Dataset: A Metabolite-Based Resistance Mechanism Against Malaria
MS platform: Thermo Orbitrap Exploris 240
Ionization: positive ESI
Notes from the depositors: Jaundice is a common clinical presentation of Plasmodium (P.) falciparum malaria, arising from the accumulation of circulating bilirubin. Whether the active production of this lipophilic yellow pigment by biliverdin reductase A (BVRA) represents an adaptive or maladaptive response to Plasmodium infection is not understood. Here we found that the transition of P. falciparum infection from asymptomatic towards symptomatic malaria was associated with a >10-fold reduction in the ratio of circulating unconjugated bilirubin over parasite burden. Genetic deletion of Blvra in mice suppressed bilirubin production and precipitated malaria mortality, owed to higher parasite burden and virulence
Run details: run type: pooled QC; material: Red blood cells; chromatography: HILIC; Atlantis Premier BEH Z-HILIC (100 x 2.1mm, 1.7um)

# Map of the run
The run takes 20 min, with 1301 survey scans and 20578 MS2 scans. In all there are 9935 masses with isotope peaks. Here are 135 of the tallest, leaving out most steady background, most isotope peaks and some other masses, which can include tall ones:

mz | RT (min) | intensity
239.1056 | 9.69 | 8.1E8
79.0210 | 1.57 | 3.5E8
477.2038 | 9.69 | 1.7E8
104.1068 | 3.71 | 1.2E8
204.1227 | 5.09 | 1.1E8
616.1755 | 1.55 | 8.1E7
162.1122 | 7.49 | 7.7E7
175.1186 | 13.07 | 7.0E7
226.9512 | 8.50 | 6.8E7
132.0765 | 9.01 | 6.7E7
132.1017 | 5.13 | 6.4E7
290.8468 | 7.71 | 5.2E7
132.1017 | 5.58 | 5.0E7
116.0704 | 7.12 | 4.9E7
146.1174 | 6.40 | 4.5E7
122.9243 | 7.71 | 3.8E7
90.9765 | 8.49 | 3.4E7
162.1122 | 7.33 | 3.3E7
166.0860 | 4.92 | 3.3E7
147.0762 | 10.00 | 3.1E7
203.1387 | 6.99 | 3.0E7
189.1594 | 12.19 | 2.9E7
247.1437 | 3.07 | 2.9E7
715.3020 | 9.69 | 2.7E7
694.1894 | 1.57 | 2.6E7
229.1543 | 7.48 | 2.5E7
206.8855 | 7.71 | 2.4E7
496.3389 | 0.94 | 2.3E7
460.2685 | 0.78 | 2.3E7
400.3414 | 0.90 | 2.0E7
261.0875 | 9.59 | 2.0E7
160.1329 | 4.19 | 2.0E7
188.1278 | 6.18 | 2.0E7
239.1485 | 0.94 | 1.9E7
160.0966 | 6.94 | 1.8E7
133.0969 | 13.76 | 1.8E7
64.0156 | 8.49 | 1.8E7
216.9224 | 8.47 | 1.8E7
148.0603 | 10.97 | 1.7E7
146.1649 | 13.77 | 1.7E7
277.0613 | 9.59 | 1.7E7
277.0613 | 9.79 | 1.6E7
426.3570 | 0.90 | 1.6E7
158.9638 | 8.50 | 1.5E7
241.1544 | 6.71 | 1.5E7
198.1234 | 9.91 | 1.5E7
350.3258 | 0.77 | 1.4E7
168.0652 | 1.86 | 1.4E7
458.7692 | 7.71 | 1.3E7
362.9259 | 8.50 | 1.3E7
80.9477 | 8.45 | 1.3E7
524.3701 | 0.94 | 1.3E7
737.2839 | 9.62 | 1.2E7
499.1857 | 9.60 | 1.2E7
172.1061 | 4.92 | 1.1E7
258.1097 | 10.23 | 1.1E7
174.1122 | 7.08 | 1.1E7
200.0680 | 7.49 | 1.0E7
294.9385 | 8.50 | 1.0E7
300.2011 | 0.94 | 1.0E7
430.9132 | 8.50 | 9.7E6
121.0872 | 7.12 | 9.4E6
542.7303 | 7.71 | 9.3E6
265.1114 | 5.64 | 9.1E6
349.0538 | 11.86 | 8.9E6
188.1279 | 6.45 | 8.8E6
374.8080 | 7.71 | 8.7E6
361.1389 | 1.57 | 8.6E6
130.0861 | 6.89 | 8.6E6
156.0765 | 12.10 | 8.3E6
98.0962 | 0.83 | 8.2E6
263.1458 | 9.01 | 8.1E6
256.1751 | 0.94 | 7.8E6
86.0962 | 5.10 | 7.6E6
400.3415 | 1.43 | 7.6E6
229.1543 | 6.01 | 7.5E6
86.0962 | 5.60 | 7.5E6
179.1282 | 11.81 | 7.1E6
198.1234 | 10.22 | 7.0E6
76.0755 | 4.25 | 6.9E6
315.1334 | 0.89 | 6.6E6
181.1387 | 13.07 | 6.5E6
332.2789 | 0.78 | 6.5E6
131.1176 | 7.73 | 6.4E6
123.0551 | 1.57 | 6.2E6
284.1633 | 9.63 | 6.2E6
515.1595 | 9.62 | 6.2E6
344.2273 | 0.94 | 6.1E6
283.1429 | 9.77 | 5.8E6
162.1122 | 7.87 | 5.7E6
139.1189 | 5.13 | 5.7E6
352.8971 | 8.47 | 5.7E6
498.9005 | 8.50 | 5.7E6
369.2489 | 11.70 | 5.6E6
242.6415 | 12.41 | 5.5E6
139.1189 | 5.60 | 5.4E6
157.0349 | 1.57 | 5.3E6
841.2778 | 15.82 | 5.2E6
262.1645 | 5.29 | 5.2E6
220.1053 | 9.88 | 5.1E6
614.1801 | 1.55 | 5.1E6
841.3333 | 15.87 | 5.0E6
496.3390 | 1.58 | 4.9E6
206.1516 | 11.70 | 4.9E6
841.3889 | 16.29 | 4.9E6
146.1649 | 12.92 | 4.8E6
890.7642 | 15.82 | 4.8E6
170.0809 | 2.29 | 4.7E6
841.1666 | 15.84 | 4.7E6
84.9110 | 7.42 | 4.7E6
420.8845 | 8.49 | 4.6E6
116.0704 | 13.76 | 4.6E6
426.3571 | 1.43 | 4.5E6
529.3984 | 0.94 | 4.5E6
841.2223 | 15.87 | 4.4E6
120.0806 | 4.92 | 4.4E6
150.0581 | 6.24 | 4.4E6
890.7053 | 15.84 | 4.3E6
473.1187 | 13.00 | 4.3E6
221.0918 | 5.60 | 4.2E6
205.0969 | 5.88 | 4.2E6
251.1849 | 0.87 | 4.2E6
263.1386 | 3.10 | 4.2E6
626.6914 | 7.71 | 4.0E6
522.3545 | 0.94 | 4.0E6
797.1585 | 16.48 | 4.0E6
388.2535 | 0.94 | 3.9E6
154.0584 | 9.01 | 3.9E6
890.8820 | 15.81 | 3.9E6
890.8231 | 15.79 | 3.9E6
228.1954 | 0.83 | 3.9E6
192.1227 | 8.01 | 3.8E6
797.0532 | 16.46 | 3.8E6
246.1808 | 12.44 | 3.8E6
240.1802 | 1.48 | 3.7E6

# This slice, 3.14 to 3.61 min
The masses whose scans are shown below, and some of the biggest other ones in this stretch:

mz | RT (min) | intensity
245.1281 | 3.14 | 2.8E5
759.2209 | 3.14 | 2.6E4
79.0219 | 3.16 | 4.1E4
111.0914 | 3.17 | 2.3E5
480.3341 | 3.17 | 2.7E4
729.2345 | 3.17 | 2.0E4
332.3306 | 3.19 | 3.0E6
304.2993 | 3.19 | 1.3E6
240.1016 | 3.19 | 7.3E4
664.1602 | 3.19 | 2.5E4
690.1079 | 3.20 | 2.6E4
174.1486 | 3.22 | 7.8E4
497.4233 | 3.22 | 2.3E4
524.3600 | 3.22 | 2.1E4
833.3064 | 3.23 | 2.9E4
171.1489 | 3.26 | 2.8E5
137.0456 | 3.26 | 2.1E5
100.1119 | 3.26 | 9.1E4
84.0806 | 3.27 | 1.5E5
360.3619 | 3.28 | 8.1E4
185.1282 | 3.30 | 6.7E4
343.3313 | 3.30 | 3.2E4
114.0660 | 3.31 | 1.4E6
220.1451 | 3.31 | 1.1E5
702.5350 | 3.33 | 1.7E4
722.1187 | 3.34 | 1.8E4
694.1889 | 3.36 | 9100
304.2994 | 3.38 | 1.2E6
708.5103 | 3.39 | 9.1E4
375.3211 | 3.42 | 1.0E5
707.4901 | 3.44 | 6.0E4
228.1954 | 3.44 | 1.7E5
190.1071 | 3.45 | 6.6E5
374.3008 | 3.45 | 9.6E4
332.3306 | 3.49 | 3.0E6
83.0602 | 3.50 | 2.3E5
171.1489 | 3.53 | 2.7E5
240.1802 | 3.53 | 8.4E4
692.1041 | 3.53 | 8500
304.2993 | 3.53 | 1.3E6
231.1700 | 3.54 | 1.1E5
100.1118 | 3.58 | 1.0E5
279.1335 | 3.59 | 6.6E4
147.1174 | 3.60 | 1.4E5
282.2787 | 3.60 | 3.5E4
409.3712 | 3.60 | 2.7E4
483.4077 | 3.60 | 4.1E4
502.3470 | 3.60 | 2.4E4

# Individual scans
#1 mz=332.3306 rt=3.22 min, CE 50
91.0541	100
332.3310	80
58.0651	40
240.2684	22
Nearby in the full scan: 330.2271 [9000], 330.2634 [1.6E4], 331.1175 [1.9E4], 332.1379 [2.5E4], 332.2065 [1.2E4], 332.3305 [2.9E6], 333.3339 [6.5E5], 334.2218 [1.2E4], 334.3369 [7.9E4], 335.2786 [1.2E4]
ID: Benzyl-dimethyl-tetradecylammonium, CCCCCCCCCCCCCC[N+](C)(C)Cc1ccccc1 or a close isomer (C23H42N, [M]+). Class: Benzene and substituted derivatives.
Peak formulas, by exact mass:
- m/z 58.0651 C3H8N+
- m/z 91.0541 C7H7+
- m/z 240.2684 C16H34N+ loss of C7H8
- m/z 332.3310 C23H42N+ (precursor)

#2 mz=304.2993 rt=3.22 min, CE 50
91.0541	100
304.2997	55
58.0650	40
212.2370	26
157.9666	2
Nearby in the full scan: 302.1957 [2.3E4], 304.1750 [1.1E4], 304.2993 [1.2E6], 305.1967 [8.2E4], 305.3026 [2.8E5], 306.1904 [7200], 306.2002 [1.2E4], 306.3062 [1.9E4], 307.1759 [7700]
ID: Benzododecinium, CCCCCCCCCCCC[N+](C)(C)Cc1ccccc1 or a close isomer (C21H38N, [M]+). Class: Benzene and substituted derivatives.
Peak formulas, by exact mass:
- m/z 58.0650 C3H8N+
- m/z 91.0541 C7H7+
- m/z 212.2370 C14H30N+ loss of C7H8
- m/z 304.2997 C21H38N+ (precursor)

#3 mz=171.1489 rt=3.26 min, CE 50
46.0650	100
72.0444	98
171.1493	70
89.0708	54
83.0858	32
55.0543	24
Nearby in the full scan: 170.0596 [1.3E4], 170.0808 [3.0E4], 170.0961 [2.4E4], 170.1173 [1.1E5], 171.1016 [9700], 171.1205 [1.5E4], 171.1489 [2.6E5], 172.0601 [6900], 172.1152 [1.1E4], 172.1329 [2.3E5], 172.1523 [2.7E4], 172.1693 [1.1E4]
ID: [M+H]+ of C9H18N2O: 3-Cyclohexyl-1,1-dimethylurea, CN(C)C(=O)NC1CCCCC1.
Peak formulas, by exact mass:
- m/z 46.0650 C2H8N+
- m/z 55.0543 C4H7+
- m/z 72.0444 C3H6NO+ loss of C6H13N
- m/z 83.0858 C6H11+ (piece *C1CCCCC1)
- m/z 89.0708 C3H9N2O+ loss of C6H10
- m/z 171.1493 C9H19N2O+ (precursor)
Chance of each structure for C9H18N2O [M+H]+:
- 3-Cyclohexyl-1,1-dimethylurea, CN(C)C(=O)NC1CCCCC1 92%
- none of these 8%

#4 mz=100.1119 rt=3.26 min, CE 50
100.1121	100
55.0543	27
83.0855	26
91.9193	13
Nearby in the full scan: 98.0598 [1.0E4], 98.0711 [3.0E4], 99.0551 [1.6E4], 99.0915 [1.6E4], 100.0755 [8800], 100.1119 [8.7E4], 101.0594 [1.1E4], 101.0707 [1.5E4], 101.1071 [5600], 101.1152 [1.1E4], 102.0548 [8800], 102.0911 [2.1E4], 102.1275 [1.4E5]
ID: Ion formula C6H14N+; adduct and structure open.
Peak formulas, by exact mass:
- m/z 55.0543 C4H7+ loss of C2H7N
- m/z 83.0855 C6H11+ loss of NH3
- m/z 100.1121 C6H14N+ (precursor)

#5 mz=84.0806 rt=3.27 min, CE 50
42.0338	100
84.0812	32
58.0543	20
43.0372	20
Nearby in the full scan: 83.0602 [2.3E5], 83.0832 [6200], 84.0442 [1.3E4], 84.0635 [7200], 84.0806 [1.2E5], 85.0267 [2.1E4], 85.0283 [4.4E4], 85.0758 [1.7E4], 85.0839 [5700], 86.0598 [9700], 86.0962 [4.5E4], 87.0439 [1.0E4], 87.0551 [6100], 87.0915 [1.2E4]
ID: Ion formula C5H10N+; adduct and structure open. May be an in-source fragment.
Peak formulas, by exact mass:
- m/z 42.0338 C2H4N+ loss of C3H6
- m/z 84.0812 C5H10N+ (precursor)

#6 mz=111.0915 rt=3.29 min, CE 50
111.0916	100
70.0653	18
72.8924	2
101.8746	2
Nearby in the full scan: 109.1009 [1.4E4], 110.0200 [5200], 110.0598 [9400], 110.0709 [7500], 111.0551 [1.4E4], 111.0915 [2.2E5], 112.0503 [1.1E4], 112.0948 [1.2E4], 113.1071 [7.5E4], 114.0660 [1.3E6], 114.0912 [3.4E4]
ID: Ion formula C6H11N2+; adduct and structure open.
Peak formulas, by exact mass:
- m/z 70.0653 C4H8N+ loss of C2H3N
- m/z 111.0916 C6H11N2+ (precursor)

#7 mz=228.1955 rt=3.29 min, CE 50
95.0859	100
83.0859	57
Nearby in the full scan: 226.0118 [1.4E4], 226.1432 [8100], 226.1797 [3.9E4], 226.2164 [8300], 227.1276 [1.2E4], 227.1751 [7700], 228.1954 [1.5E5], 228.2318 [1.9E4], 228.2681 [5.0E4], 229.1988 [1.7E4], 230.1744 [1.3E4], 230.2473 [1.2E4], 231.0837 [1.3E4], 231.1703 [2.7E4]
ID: Ion formula C13H26NO2+; adduct and structure open.
Peak formulas, by exact mass:
- m/z 83.0859 C6H11+
- m/z 95.0859 C7H11+

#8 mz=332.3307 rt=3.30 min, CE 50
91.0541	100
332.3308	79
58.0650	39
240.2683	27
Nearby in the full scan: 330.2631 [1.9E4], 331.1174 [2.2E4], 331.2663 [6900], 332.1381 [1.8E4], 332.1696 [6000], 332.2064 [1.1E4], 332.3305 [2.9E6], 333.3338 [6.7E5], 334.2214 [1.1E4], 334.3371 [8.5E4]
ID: Benzyl-dimethyl-tetradecylammonium, CCCCCCCCCCCCCC[N+](C)(C)Cc1ccccc1 or a close isomer (C23H42N, [M]+). Class: Benzene and substituted derivatives.
Peak formulas, by exact mass:
- m/z 58.0650 C3H8N+
- m/z 91.0541 C7H7+
- m/z 240.2683 C16H34N+ loss of C7H8
- m/z 332.3308 C23H42N+ (precursor)

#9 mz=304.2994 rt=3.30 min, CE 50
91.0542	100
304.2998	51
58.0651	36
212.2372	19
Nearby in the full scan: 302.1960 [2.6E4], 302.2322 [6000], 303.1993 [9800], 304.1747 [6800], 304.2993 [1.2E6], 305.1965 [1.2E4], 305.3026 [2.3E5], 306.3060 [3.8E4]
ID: Benzododecinium, CCCCCCCCCCCC[N+](C)(C)Cc1ccccc1 or a close isomer (C21H38N, [M]+). Class: Benzene and substituted derivatives.
Peak formulas, by exact mass:
- m/z 58.0651 C3H8N+
- m/z 91.0542 C7H7+
- m/z 212.2372 C14H30N+ loss of C7H8
- m/z 304.2998 C21H38N+ (precursor)

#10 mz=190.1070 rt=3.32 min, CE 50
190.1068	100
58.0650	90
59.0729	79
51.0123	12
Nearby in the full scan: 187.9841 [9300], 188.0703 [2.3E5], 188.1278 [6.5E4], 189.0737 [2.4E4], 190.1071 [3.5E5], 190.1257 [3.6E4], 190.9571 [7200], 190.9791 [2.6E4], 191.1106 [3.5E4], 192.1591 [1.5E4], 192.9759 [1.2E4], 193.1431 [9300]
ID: Ion formula C8H16NO4+; adduct and structure open.
Peak formulas, by exact mass:
- m/z 58.0650 C3H8N+
- m/z 190.1068 C8H16NO4+ (precursor)

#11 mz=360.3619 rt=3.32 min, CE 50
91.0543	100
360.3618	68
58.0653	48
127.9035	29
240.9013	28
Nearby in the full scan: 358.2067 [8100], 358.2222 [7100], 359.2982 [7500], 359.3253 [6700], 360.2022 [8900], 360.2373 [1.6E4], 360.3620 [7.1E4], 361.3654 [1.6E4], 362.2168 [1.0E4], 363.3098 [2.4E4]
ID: Ion formula C25H46N+; adduct and structure open. Class: Benzene and substituted derivatives.
Peak formulas, by exact mass:
- m/z 58.0653 C3H8N+
- m/z 91.0543 C7H7+
- m/z 360.3618 C25H46N+ (precursor)

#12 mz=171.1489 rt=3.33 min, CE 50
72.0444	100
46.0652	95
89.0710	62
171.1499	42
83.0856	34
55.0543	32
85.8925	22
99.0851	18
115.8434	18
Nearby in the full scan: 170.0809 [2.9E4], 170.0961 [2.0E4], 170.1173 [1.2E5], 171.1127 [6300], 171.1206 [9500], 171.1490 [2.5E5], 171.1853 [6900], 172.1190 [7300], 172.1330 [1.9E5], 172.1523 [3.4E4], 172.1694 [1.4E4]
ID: [M+H]+ of C9H18N2O: 3-Cyclohexyl-1,1-dimethylurea, CN(C)C(=O)NC1CCCCC1. Class: Organic carbonic acids and derivatives.
Peak formulas, by exact mass:
- m/z 46.0652 C2H8N+
- m/z 55.0543 C4H7+
- m/z 72.0444 C3H6NO+ loss of C6H13N
- m/z 83.0856 C6H11+ (piece *C1CCCCC1)
- m/z 89.0710 C3H9N2O+ loss of C6H10
- m/z 171.1499 C9H19N2O+ (precursor)
Chance of each structure for C9H18N2O [M+H]+:
- 3-Cyclohexyl-1,1-dimethylurea, CN(C)C(=O)NC1CCCCC1 91%
- none of these 9%

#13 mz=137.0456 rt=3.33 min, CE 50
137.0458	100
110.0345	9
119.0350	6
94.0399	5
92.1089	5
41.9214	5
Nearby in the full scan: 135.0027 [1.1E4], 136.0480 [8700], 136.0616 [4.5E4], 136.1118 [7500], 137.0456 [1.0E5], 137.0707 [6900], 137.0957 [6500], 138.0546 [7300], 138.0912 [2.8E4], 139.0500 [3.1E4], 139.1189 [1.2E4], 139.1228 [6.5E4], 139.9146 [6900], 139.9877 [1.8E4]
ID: C5H5N4O+; most likely C5H4N4O as [M+H]+. No structure assigned.
Peak formulas, by exact mass:
- m/z 94.0399 C4H4N3+ loss of HNCO
- m/z 110.0345 C4H4N3O+ loss of HCN
- m/z 119.0350 C5H3N4+ loss of H2O
- m/z 137.0458 C5H5N4O+ (precursor)
Chance of each structure for C5H4N4O [M+H]+:
- Hypoxanthine, Oc1ncnc2nc[nH]c12 37%
- Allopurinol, Oc1ncnc2n[nH]cc12 12%
- none of these 51%

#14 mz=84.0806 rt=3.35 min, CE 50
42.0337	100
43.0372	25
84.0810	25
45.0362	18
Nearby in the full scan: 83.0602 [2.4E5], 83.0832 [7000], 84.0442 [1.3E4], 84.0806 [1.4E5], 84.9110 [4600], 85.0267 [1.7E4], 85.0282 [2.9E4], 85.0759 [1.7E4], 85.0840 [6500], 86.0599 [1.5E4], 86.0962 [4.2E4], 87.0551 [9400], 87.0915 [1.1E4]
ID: Ion formula C5H10N+; adduct and structure open. May be an in-source fragment.
Peak formulas, by exact mass:
- m/z 42.0337 C2H4N+ loss of C3H6
- m/z 84.0810 C5H10N+ (precursor)

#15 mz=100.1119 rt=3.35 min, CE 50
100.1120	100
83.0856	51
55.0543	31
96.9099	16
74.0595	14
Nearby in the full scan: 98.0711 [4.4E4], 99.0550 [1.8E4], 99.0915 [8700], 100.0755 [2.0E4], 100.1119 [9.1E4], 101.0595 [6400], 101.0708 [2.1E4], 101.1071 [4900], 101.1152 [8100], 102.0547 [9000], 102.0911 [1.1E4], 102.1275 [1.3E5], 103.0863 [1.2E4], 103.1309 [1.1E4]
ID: Ion formula C6H14N+; adduct and structure open.
Peak formulas, by exact mass:
- m/z 55.0543 C4H7+ loss of C2H7N
- m/z 83.0856 C6H11+ loss of NH3
- m/z 100.1120 C6H14N+ (precursor)

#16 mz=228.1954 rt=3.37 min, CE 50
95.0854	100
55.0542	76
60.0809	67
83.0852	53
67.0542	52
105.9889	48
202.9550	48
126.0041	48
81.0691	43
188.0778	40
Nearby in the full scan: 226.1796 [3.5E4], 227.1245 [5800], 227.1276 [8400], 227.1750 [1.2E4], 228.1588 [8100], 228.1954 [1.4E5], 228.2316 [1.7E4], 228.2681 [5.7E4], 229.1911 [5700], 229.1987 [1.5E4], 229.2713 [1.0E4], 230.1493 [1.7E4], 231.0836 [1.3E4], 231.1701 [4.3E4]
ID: Ion formula C13H26NO2+; adduct and structure open.
Peak formulas, by exact mass:
- m/z 55.0542 C4H7+
- m/z 60.0809 C3H10N+
- m/z 67.0542 C5H7+
- m/z 81.0691 C6H9+
- m/z 83.0852 C6H11+
- m/z 95.0854 C7H11+
Chance of each structure for C13H22O2 [M+NH4]+:
- Neryl propionate, CCC(=O)OCC=C(C)CCC=C(C)C 20%
- none of these 80%

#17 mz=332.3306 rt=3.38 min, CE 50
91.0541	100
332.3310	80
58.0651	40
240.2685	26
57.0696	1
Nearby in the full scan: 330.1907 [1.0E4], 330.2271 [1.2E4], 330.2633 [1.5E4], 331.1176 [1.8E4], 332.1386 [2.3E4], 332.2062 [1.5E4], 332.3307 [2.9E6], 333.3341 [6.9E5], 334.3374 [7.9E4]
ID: Benzyl-dimethyl-tetradecylammonium, CCCCCCCCCCCCCC[N+](C)(C)Cc1ccccc1 or a close isomer (C23H42N, [M]+). Class: Benzene and substituted derivatives.
Peak formulas, by exact mass:
- m/z 58.0651 C3H8N+
- m/z 91.0541 C7H7+
- m/z 240.2685 C16H34N+ loss of C7H8
- m/z 332.3310 C23H42N+ (precursor)

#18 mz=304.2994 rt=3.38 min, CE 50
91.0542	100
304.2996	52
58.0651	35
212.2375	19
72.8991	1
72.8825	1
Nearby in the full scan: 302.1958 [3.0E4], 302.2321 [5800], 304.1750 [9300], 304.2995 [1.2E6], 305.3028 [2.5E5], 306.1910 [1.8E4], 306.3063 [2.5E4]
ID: Ion formula C21H38N+; adduct and structure open. Class: Benzene and substituted derivatives.
Peak formulas, by exact mass:
- m/z 58.0651 C3H8N+
- m/z 91.0542 C7H7+
- m/z 212.2375 C14H30N+ loss of C7H8
- m/z 304.2996 C21H38N+ (precursor)

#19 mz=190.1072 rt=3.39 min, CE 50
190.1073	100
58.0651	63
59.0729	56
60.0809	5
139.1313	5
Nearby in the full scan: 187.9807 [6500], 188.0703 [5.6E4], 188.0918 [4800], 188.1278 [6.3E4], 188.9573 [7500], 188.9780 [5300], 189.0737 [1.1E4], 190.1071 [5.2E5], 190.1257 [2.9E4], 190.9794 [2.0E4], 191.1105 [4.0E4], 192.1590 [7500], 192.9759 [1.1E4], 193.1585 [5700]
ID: Ion formula C8H16NO4+; adduct and structure open. Class: Carboxylic acids and derivatives.
Peak formulas, by exact mass:
- m/z 58.0651 C3H8N+
- m/z 60.0809 C3H10N+
- m/z 190.1073 C8H16NO4+ (precursor)

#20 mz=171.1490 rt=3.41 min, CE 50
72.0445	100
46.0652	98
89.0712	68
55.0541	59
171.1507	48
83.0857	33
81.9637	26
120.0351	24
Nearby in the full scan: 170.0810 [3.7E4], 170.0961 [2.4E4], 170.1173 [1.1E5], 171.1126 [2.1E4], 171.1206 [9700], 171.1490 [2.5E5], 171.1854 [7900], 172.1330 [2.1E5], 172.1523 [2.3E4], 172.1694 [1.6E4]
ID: [M+H]+ of C9H18N2O: 3-Cyclohexyl-1,1-dimethylurea, CN(C)C(=O)NC1CCCCC1.
Peak formulas, by exact mass:
- m/z 46.0652 C2H8N+
- m/z 55.0541 C4H7+
- m/z 72.0445 C3H6NO+ loss of C6H13N
- m/z 83.0857 C6H11+ (piece *C1CCCCC1)
- m/z 89.0712 C3H9N2O+ loss of C6H10
- m/z 171.1507 C9H19N2O+ (precursor)
Chance of each structure for C9H18N2O [M+H]+:
- 3-Cyclohexyl-1,1-dimethylurea, CN(C)C(=O)NC1CCCCC1 92%
- none of these 8%

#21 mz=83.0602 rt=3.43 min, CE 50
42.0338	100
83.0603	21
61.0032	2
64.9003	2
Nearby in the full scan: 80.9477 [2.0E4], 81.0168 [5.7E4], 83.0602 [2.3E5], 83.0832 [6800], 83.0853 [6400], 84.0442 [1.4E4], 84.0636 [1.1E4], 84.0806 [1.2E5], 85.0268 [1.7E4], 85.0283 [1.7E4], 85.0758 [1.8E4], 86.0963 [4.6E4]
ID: Ion formula C4H7N2+; adduct and structure open.
Peak formulas, by exact mass:
- m/z 42.0338 C2H4N+ loss of C2H3N
- m/z 83.0603 C4H7N2+ (precursor)

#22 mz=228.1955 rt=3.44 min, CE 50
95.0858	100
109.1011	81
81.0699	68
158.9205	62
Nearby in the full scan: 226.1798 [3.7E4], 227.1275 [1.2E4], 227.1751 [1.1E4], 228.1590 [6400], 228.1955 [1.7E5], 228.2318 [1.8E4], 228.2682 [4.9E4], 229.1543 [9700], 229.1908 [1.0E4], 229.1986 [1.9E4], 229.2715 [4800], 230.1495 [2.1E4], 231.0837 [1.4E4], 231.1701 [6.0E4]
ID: Ion formula C13H26NO2+; adduct and structure open.
Peak formulas, by exact mass:
- m/z 81.0699 C6H9+
- m/z 95.0858 C7H11+
- m/z 109.1011 C8H13+

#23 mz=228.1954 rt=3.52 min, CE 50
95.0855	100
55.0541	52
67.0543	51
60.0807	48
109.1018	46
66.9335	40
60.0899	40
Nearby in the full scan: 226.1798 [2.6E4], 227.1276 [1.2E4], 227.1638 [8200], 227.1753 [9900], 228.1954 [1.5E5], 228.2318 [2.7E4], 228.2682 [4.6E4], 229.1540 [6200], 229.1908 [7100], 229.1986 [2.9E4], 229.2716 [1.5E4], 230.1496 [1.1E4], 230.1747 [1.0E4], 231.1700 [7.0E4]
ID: Ion formula C13H26NO2+; adduct and structure open.
Peak formulas, by exact mass:
- m/z 55.0541 C4H7+
- m/z 67.0543 C5H7+
- m/z 95.0855 C7H11+
- m/z 109.1018 C8H13+

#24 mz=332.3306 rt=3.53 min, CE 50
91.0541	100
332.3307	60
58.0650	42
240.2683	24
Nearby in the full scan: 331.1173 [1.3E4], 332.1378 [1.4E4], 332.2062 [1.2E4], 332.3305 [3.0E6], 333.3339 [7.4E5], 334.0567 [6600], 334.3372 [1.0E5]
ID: Benzyl-dimethyl-tetradecylammonium, CCCCCCCCCCCCCC[N+](C)(C)Cc1ccccc1 or a close isomer (C23H42N, [M]+).
Peak formulas, by exact mass:
- m/z 58.0650 C3H8N+
- m/z 91.0541 C7H7+
- m/z 240.2683 C16H34N+ loss of C7H8
- m/z 332.3307 C23H42N+ (precursor)

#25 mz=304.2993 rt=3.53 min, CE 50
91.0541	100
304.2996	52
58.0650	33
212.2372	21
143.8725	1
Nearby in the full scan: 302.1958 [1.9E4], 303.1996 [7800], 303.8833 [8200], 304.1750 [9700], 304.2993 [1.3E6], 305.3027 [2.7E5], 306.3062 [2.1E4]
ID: Benzododecinium, CCCCCCCCCCCC[N+](C)(C)Cc1ccccc1 or a close isomer (C21H38N, [M]+). Class: Benzene and substituted derivatives.
Peak formulas, by exact mass:
- m/z 58.0650 C3H8N+
- m/z 91.0541 C7H7+
- m/z 212.2372 C14H30N+ loss of C7H8
- m/z 304.2996 C21H38N+ (precursor)

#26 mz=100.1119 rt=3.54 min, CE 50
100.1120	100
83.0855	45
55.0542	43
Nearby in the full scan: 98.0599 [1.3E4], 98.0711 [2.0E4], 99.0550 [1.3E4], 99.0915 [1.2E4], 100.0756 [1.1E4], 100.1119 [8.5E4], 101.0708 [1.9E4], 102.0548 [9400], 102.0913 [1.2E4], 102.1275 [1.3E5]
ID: Ion formula C6H14N+; adduct and structure open.
Peak formulas, by exact mass:
- m/z 55.0542 C4H7+ loss of C2H7N
- m/z 83.0855 C6H11+ loss of NH3
- m/z 100.1120 C6H14N+ (precursor)

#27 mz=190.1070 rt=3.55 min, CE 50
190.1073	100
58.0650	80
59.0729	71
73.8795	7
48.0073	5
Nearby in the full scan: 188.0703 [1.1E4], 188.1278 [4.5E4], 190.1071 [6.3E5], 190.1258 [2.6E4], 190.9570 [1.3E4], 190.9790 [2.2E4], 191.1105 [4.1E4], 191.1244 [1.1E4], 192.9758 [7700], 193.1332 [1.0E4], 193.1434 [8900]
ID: Ion formula C8H16NO4+; adduct and structure open.
Peak formulas, by exact mass:
- m/z 58.0650 C3H8N+
- m/z 190.1073 C8H16NO4+ (precursor)

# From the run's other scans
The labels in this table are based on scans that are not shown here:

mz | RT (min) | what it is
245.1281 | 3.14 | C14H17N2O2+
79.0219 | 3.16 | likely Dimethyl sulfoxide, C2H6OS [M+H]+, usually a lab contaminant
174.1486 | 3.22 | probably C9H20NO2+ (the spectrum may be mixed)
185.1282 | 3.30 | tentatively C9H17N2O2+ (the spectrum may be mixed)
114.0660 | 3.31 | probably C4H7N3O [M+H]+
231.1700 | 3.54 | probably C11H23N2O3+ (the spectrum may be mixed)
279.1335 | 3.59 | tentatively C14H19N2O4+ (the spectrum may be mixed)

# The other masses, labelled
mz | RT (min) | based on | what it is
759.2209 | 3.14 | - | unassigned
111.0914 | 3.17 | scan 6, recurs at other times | C6H11N2+ (perhaps background, or a peak's tail)
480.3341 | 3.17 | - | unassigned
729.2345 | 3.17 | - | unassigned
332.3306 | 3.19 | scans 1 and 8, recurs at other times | Benzyl-dimethyl-tetradecylammonium or an isomer, C23H42N [M]+, usually a lab contaminant (perhaps background, or a peak's tail)
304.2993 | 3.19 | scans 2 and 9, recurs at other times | Benzododecinium or an isomer, C21H38N [M]+, usually a lab contaminant (perhaps background, or a peak's tail)
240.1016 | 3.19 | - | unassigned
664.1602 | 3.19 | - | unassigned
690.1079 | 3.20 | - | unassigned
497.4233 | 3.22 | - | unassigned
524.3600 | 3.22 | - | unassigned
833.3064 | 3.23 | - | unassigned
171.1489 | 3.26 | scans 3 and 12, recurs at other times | 3-Cyclohexyl-1,1-dimethylurea, C9H18N2O [M+H]+ (perhaps background, or a peak's tail)
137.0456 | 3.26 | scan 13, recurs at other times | probably C5H4N4O [M+H]+ (perhaps background, or a peak's tail)
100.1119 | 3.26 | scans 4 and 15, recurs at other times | C6H14N+ (perhaps background, or a peak's tail)
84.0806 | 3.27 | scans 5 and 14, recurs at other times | C5H10N+ (perhaps background, or a peak's tail)
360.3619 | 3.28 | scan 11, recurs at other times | C25H46N+ (perhaps background, or a peak's tail)
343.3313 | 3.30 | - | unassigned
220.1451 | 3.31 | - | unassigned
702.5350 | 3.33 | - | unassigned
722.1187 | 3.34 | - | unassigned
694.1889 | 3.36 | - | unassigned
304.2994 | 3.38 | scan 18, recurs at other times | C21H38N+ (perhaps background, or a peak's tail)
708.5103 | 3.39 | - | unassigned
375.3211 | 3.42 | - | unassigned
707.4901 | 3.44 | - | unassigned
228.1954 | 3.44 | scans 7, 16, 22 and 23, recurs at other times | C13H26NO2+ (perhaps background, or a peak's tail)
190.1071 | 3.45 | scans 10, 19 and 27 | C8H16NO4+
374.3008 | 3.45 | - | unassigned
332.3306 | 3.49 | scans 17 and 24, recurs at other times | Benzyl-dimethyl-tetradecylammonium or an isomer, C23H42N [M]+, usually a lab contaminant (perhaps background, or a peak's tail)
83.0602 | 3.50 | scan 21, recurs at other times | C4H7N2+ (perhaps background, or a peak's tail)
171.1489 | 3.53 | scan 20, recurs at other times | 3-Cyclohexyl-1,1-dimethylurea, C9H18N2O [M+H]+ (perhaps background, or a peak's tail)
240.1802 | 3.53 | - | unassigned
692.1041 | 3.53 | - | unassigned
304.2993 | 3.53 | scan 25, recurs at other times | Benzododecinium or an isomer, C21H38N [M]+, usually a lab contaminant (perhaps background, or a peak's tail)
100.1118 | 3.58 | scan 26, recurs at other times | C6H14N+ (perhaps background, or a peak's tail)
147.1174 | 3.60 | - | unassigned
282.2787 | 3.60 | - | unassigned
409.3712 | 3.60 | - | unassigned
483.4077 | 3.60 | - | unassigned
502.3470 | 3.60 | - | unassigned